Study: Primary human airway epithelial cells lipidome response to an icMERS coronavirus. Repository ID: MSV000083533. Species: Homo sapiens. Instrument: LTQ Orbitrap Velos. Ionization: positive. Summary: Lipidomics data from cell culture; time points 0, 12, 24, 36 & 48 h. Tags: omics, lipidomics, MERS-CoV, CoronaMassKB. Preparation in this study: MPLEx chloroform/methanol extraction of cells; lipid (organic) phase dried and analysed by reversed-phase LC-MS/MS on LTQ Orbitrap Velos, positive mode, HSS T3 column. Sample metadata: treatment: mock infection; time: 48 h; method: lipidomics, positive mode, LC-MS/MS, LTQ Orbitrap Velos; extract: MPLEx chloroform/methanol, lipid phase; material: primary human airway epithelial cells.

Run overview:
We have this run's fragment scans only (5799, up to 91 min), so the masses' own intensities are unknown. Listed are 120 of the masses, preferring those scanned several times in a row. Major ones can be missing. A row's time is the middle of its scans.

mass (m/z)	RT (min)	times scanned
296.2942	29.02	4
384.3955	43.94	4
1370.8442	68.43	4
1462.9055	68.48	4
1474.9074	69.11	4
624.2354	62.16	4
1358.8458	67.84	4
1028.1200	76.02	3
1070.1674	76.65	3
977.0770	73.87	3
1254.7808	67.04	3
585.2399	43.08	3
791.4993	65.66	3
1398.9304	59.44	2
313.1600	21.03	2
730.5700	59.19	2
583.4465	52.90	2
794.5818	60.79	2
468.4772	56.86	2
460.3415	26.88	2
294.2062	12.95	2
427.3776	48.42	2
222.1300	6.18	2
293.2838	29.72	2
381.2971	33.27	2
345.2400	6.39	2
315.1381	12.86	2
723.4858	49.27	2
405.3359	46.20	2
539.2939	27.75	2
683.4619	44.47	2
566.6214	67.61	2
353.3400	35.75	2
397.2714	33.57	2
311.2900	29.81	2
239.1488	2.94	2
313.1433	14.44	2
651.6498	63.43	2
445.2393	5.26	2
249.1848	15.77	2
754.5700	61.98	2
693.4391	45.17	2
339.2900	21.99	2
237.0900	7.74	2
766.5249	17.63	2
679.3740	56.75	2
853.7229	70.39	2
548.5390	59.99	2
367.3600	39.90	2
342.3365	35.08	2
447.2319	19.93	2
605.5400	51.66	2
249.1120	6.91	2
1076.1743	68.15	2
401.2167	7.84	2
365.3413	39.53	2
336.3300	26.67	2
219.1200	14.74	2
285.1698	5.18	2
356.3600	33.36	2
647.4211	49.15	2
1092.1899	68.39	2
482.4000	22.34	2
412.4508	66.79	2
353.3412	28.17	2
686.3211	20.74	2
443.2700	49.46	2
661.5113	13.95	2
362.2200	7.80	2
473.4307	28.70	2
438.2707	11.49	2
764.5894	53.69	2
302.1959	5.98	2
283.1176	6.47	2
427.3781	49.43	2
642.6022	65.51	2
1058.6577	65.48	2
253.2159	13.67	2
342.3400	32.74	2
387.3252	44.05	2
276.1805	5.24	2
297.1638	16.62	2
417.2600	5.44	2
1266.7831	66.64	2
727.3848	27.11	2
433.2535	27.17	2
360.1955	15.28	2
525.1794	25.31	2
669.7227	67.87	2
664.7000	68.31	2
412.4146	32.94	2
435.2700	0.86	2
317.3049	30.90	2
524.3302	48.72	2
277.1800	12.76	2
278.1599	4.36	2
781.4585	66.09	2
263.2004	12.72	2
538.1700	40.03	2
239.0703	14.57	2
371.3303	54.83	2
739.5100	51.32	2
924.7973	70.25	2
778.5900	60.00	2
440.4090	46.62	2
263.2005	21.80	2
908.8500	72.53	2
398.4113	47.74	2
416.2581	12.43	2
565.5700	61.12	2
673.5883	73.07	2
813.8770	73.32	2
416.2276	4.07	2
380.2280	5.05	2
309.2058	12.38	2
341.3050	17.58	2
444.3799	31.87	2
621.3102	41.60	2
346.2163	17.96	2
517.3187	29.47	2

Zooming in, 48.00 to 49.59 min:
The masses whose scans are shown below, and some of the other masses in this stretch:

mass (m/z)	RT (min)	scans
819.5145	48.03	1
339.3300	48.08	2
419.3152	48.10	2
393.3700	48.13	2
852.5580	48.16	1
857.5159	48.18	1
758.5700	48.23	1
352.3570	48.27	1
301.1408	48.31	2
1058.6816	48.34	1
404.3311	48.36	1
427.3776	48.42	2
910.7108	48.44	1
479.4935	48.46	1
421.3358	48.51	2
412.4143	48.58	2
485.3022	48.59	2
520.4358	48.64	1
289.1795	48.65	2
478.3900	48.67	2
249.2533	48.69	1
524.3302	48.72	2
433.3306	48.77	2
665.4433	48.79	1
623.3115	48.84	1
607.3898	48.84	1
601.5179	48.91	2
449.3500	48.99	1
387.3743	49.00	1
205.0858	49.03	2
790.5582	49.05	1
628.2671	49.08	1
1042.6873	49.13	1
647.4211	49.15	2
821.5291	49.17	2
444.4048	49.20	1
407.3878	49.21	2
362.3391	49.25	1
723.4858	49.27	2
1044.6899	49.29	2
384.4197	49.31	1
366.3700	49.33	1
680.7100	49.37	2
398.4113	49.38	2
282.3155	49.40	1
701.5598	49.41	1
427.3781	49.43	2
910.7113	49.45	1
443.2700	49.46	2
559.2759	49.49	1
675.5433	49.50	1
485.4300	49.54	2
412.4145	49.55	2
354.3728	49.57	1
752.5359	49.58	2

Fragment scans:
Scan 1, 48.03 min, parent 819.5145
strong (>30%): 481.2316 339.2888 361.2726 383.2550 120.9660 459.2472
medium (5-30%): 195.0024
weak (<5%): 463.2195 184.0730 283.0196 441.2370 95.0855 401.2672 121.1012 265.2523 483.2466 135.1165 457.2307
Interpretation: Ion C44H77NaO10P+, likely [M+Na]+ of C44H77O10P; structure open. Confidence 0.73.
Peak formulas, by exact mass: 481.2316: C23H39NaO7P+; 463.2195: C23H37NaO6P+; 459.2472: C21H41NaO7P+; 339.2888: C21H39O3+; 195.0024: C3H9NaO6P+

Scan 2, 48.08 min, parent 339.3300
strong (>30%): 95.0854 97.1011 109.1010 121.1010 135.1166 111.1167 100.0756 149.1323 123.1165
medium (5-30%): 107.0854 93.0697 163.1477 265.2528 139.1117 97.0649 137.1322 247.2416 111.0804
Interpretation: Fragments with one fitting formula: 139.1117 C9H15O+, 137.1322 C10H17+, 135.1166 C10H15+, 123.1165 C9H15+, 121.1010 C9H13+, 111.1167 C8H15+, 111.0804 C7H11O+, 109.1010 C8H13+, 107.0854 C8H11+, 100.0756 C5H10NO+, 97.1011 C7H13+, 97.0649 C6H9O+, 95.0854 C7H11+, 93.0697 C7H9+. No confident formula. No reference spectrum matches.

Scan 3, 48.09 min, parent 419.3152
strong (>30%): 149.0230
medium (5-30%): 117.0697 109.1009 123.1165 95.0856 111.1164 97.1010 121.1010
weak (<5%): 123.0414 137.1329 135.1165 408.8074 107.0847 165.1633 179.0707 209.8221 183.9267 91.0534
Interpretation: Ion C26H43O4+, likely [M+H]+ of C26H42O4; structure open. Confidence 0.83. Class: Benzene and substituted derivatives.
Peak formulas, by exact mass: 149.0230: C8H5O3+; 123.1165: C9H15+; 121.1010: C9H13+; 117.0697: C9H9+; 111.1164: C8H15+; 109.1009: C8H13+; 97.1010: C7H13+; 95.0856: C7H11+

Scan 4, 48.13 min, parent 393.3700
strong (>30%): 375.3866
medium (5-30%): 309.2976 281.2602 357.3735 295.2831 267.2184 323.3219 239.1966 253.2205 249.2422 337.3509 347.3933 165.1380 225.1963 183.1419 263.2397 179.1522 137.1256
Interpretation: Tentative composition C26H49O2+. This scan alone may not settle the call. Some main peaks are unassigned, so the spectrum may be mixed.

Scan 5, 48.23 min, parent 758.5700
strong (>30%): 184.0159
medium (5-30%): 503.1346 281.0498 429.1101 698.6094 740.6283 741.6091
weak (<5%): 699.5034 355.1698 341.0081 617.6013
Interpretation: Tentative composition C42H81NO8P+. Confidence 0.68. Class: Glycerophospholipids.
Peak formulas, by exact mass: 184.0159: C7H7NO3P+

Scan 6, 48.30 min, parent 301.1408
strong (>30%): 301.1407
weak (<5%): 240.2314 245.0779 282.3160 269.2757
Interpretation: Ion C16H22NaO4+, likely [M+Na]+ of C16H22O4; structure open.

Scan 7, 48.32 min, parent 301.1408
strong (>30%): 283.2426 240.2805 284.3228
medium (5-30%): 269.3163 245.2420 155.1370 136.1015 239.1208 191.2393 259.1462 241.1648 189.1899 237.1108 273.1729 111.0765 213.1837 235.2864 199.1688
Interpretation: Composition C16H22NaO4+; not identified further. This scan alone may not settle the call. Some main peaks are unassigned, so the spectrum may be mixed.

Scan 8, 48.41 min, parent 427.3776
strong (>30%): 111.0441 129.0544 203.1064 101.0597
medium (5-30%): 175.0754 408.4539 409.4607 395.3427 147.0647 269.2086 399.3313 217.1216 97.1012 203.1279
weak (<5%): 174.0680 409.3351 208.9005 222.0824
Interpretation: Ion C26H51O4+, likely [M+H]+ of C26H50O4; structure open. Confidence 0.91.
Candidates for C26H50O4 [M+H]+, with the chance of each: bis(8-methylnonyl) hexanedioate, CC(C)CCCCCCCOC(=O)CCCCC(=O)OCCCCCCCC(C)C 0.21; didecyl hexanedioate, CCCCCCCCCCOC(=O)CCCCC(=O)OCCCCCCCCCC 0.08; bis(5-methyl-2-propan-2-ylhexyl) hexanedioate, CC(C)CCC(COC(=O)CCCCC(=O)OCC(CCC(C)C)C(C)C)C(C)C 0.03; other 0.68
Peak formulas, by exact mass: 203.1279: C10H19O4+; 147.0647: C6H11O4+; 129.0544: C6H9O3+; 111.0441: C6H7O2+; 101.0597: C5H9O2+; 97.1012: C7H13+

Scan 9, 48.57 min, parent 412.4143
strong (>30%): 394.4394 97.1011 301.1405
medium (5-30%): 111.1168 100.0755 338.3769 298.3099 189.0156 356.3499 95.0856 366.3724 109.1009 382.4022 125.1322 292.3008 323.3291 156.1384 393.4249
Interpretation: Neutral losses: C2H6O to 366.3724. Fragments with one fitting formula: 156.1384 C9H18NO+, 125.1322 C9H17+, 111.1168 C8H15+, 109.1009 C8H13+, 97.1011 C7H13+, 95.0856 C7H11+. No confident formula. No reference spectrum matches.

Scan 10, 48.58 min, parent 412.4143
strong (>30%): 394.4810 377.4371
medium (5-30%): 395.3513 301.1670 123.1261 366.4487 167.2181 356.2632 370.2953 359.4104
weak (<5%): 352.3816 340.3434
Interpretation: Tentative composition C26H54NO2+. Some main peaks are unassigned, so the spectrum may be mixed.

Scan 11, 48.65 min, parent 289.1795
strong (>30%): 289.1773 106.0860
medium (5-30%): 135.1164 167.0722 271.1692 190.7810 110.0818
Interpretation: Tentative composition C18H25O3+.

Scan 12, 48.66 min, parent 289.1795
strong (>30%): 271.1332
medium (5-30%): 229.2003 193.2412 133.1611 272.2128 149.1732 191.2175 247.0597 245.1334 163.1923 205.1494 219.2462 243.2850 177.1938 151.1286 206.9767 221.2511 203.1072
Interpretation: Tentative composition C18H25O3+. Some main peaks are unassigned, so the spectrum may be mixed.

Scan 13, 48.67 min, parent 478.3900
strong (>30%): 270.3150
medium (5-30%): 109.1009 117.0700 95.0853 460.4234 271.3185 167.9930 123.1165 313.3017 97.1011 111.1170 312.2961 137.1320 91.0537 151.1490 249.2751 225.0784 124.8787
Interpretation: Fragments with one fitting formula: 137.1320 C10H17+, 123.1165 C9H15+, 117.0700 C9H9+, 111.1170 C8H15+, 109.1009 C8H13+, 97.1011 C7H13+, 95.0853 C7H11+, 91.0537 C7H7+. Ranked ion formulas (unconfirmed): C29H52NO4+ 0.30. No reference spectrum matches.

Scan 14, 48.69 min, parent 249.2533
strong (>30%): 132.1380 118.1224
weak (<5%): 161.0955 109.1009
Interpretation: Fragments with one fitting formula: 132.1380 C7H18NO+, 118.1224 C6H16NO+. No confident formula. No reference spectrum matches.

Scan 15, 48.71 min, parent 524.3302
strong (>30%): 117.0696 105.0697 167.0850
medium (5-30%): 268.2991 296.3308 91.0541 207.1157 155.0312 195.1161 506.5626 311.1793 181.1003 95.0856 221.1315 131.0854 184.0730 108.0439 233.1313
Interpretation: Tentative composition C39H42N+. Confidence 0.51.
Peak formulas, by exact mass: 311.1793: C24H23+; 233.1313: C18H17+; 221.1315: C17H17+; 207.1157: C16H15+; 195.1161: C15H15+; 181.1003: C14H13+; 167.0850: C13H11+; 131.0854: C10H11+; 117.0696: C9H9+; 105.0697: C8H9+; 95.0856: C7H11+; 91.0541: C7H7+

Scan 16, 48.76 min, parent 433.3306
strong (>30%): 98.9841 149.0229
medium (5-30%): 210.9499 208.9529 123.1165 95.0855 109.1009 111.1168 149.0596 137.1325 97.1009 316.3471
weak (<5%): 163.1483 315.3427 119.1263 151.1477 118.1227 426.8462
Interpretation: Tentative composition C27H45O4+.

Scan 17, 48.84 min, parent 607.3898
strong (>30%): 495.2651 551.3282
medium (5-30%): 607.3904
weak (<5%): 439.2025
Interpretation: Tentative composition C38H56O4P+. Confidence 0.70.
Candidates for C38H55O4P [M+H]+, with the chance of each: CC(C)(C)c1ccc(OP(=O)(Oc2ccc(C(C)(C)C)cc2C(C)(C)C)Oc2ccc(C(C)(C)C)cc2C(C)(C)C)cc1 (in silico) 0.14; other 0.86
Peak formulas, by exact mass: 607.3904: C38H56O4P+ precursor; 551.3282: C34H48O4P+ (loss of C4H8); 495.2651: C30H40O4P+; 439.2025: C26H32O4P+

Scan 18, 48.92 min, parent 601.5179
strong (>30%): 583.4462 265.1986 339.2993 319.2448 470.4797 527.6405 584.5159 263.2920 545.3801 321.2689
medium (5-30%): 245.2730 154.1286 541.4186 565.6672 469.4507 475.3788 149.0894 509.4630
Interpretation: Tentative composition C39H69O4+. This scan alone may not settle the call. Some main peaks are unassigned, so the spectrum may be mixed.

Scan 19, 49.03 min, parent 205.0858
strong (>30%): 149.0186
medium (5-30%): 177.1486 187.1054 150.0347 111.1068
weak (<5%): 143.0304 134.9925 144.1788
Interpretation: Ion C12H13O3+, likely [M+H]+ of C12H12O3; structure open. Some main peaks are unassigned, so the spectrum may be mixed.

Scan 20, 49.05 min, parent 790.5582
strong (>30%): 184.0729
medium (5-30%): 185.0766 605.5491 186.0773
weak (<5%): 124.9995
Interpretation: Ion C42H81NO10P+, likely [M+H]+ of C42H80NO10P; structure open. Confidence 0.92. Class: Glycerophospholipids.
Peak formulas, by exact mass: 605.5491: C39H73O4+; 184.0729: C5H15NO4P+

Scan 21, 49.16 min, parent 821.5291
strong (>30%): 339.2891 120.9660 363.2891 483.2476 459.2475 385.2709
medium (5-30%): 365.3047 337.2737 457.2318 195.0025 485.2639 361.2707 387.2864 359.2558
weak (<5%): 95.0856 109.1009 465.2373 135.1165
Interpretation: Tentative composition C44H79NaO10P+.
Peak formulas, by exact mass: 459.2475: C21H41NaO7P+; 457.2318: C21H39NaO7P+; 387.2864: C23H40NaO3+; 365.3047: C23H41O3+; 363.2891: C23H39O3+; 361.2707: C21H38NaO3+; 339.2891: C21H39O3+; 337.2737: C21H37O3+; 195.0025: C3H9NaO6P+; 95.0856: C7H11+

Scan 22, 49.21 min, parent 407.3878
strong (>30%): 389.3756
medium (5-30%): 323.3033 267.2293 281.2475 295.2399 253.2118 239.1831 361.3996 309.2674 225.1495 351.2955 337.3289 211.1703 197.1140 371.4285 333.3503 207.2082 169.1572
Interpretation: Tentatively the lipid FA 27:2 (C27H50O2, [M+H]+). Some main peaks are unassigned, so the spectrum may be mixed.

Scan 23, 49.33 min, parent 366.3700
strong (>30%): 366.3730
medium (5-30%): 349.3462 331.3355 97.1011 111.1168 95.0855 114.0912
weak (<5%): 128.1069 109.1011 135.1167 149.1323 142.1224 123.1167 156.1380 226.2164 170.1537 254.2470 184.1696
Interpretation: Ion C24H48NO+, likely [M+H]+ of C24H47NO; structure open. Confidence 0.98. Class: Fatty Acyls.
Peak formulas, by exact mass: 366.3730: C24H48NO+ precursor; 349.3462: C24H45O+ (loss of NH3); 331.3355: C24H43+ (loss of H2O + NH3); 254.2470: C16H32NO+; 226.2164: C14H28NO+; 184.1696: C11H22NO+; 170.1537: C10H20NO+; 156.1380: C9H18NO+; 149.1323: C11H17+; 142.1224: C8H16NO+; 135.1167: C10H15+; 128.1069: C7H14NO+; 123.1167: C9H15+; 114.0912: C6H12NO+; 111.1168: C8H15+; 109.1011: C8H13+; 97.1011: C7H13+; 95.0855: C7H11+

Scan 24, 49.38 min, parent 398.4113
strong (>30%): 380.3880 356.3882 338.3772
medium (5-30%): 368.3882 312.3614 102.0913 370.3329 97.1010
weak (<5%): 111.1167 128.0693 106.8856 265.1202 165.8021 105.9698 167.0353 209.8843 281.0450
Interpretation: Fragments with one fitting formula: 102.0913 C5H12NO+, 97.1010 C7H13+. No confident formula. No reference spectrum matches.

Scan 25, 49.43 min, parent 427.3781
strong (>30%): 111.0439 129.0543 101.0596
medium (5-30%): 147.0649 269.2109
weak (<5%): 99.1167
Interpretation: Ion C26H51O4+, likely [M+H]+ of C26H50O4; structure open. Confidence 0.99.
Candidates for C26H50O4 [M+H]+, with the chance of each: bis(8-methylnonyl) hexanedioate, CC(C)CCCCCCCOC(=O)CCCCC(=O)OCCCCCCCC(C)C 0.21; didecyl hexanedioate, CCCCCCCCCCOC(=O)CCCCC(=O)OCCCCCCCCCC 0.08; bis(5-methyl-2-propan-2-ylhexyl) hexanedioate, CC(C)CCC(COC(=O)CCCCC(=O)OCC(CCC(C)C)C(C)C)C(C)C 0.03; other 0.68
Peak formulas, by exact mass: 269.2109: C16H29O3+; 147.0649: C6H11O4+; 129.0543: C6H9O3+; 111.0439: C6H7O2+; 101.0596: C5H9O2+; 99.1167: C7H15+

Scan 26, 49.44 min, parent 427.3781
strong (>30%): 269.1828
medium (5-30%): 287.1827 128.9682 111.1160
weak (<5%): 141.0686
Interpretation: Tentative composition C26H51O4+. Some main peaks are unassigned, so the spectrum may be mixed.

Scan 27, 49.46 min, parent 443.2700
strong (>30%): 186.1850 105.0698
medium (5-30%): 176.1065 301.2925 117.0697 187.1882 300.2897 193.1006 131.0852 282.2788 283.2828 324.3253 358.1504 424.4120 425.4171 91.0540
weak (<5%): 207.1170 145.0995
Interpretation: Fragments with one fitting formula: 131.0852 C10H11+, 117.0697 C9H9+, 105.0698 C8H9+, 91.0540 C7H7+. No confident formula. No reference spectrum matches.

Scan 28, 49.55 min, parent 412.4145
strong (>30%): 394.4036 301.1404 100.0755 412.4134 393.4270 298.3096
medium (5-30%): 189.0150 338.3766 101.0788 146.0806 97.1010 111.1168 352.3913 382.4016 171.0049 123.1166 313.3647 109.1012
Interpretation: Tentative composition C26H54NO2+. This scan alone may not settle the call. Confidence 0.79.
Peak formulas, by exact mass: 412.4134: C26H54NO2+ precursor; 394.4036: C26H52NO+ (loss of H2O); 338.3766: C23H48N+ (loss of C3H6O2); 298.3096: C19H40NO+; 123.1166: C9H15+; 111.1168: C8H15+; 109.1012: C8H13+; 100.0755: C5H10NO+; 97.1010: C7H13+

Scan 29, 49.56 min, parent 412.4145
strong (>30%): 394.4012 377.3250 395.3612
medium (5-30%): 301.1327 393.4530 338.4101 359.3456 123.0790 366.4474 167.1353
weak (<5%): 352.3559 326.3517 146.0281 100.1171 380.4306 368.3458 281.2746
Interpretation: Tentative composition C26H54NO2+.

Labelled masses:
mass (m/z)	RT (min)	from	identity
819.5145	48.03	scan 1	probably C44H77O10P [M+Na]+
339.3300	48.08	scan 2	unlabelled
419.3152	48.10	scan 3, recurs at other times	probably C26H42O4 [M+H]+ (perhaps background, or a peak's tail)
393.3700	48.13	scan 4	tentatively C26H49O2+ (the spectrum may be mixed)
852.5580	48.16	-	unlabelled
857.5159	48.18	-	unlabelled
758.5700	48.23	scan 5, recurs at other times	tentatively C42H81NO8P+ (perhaps background, or a peak's tail)
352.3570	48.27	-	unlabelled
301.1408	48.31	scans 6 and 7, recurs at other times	probably C16H22O4 [M+Na]+ (perhaps background, or a peak's tail)
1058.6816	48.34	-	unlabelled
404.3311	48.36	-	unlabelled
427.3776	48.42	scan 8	probably C26H50O4 [M+H]+
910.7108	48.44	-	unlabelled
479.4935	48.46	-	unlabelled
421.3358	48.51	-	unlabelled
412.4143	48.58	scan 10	tentatively C26H54NO2+ (the spectrum may be mixed)
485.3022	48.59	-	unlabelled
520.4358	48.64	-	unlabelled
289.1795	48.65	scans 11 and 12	tentatively C18H25O3+
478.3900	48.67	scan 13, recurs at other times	unlabelled (perhaps background, or a peak's tail)
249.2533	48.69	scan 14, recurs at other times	unlabelled (perhaps background, or a peak's tail)
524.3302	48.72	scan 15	tentatively C39H42N+
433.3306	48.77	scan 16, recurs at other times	tentatively C27H45O4+ (perhaps background, or a peak's tail)
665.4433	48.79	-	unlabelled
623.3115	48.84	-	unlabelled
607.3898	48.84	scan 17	tentatively C38H56O4P+
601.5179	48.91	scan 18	tentatively C39H69O4+ (the spectrum may be mixed)
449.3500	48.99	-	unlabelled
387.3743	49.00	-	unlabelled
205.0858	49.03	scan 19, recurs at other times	probably C12H12O3 [M+H]+ (the spectrum may be mixed) (perhaps background, or a peak's tail)
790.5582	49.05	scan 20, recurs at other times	probably C42H80NO10P [M+H]+ (perhaps background, or a peak's tail)
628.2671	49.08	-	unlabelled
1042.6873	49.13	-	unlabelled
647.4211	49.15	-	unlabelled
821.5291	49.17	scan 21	tentatively C44H79NaO10P+
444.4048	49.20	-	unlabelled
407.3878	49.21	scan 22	tentatively FA 27:2, C27H50O2 [M+H]+ (the spectrum may be mixed)
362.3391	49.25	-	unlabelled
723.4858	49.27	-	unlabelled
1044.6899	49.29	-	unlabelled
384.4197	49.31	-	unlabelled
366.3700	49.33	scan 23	probably C24H47NO [M+H]+
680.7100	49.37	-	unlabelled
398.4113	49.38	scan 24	unlabelled
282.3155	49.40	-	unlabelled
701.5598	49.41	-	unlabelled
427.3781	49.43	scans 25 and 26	probably C26H50O4 [M+H]+
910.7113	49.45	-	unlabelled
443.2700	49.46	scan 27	unlabelled
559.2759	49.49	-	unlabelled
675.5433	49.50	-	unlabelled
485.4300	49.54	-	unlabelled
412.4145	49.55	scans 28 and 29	tentatively C26H54NO2+
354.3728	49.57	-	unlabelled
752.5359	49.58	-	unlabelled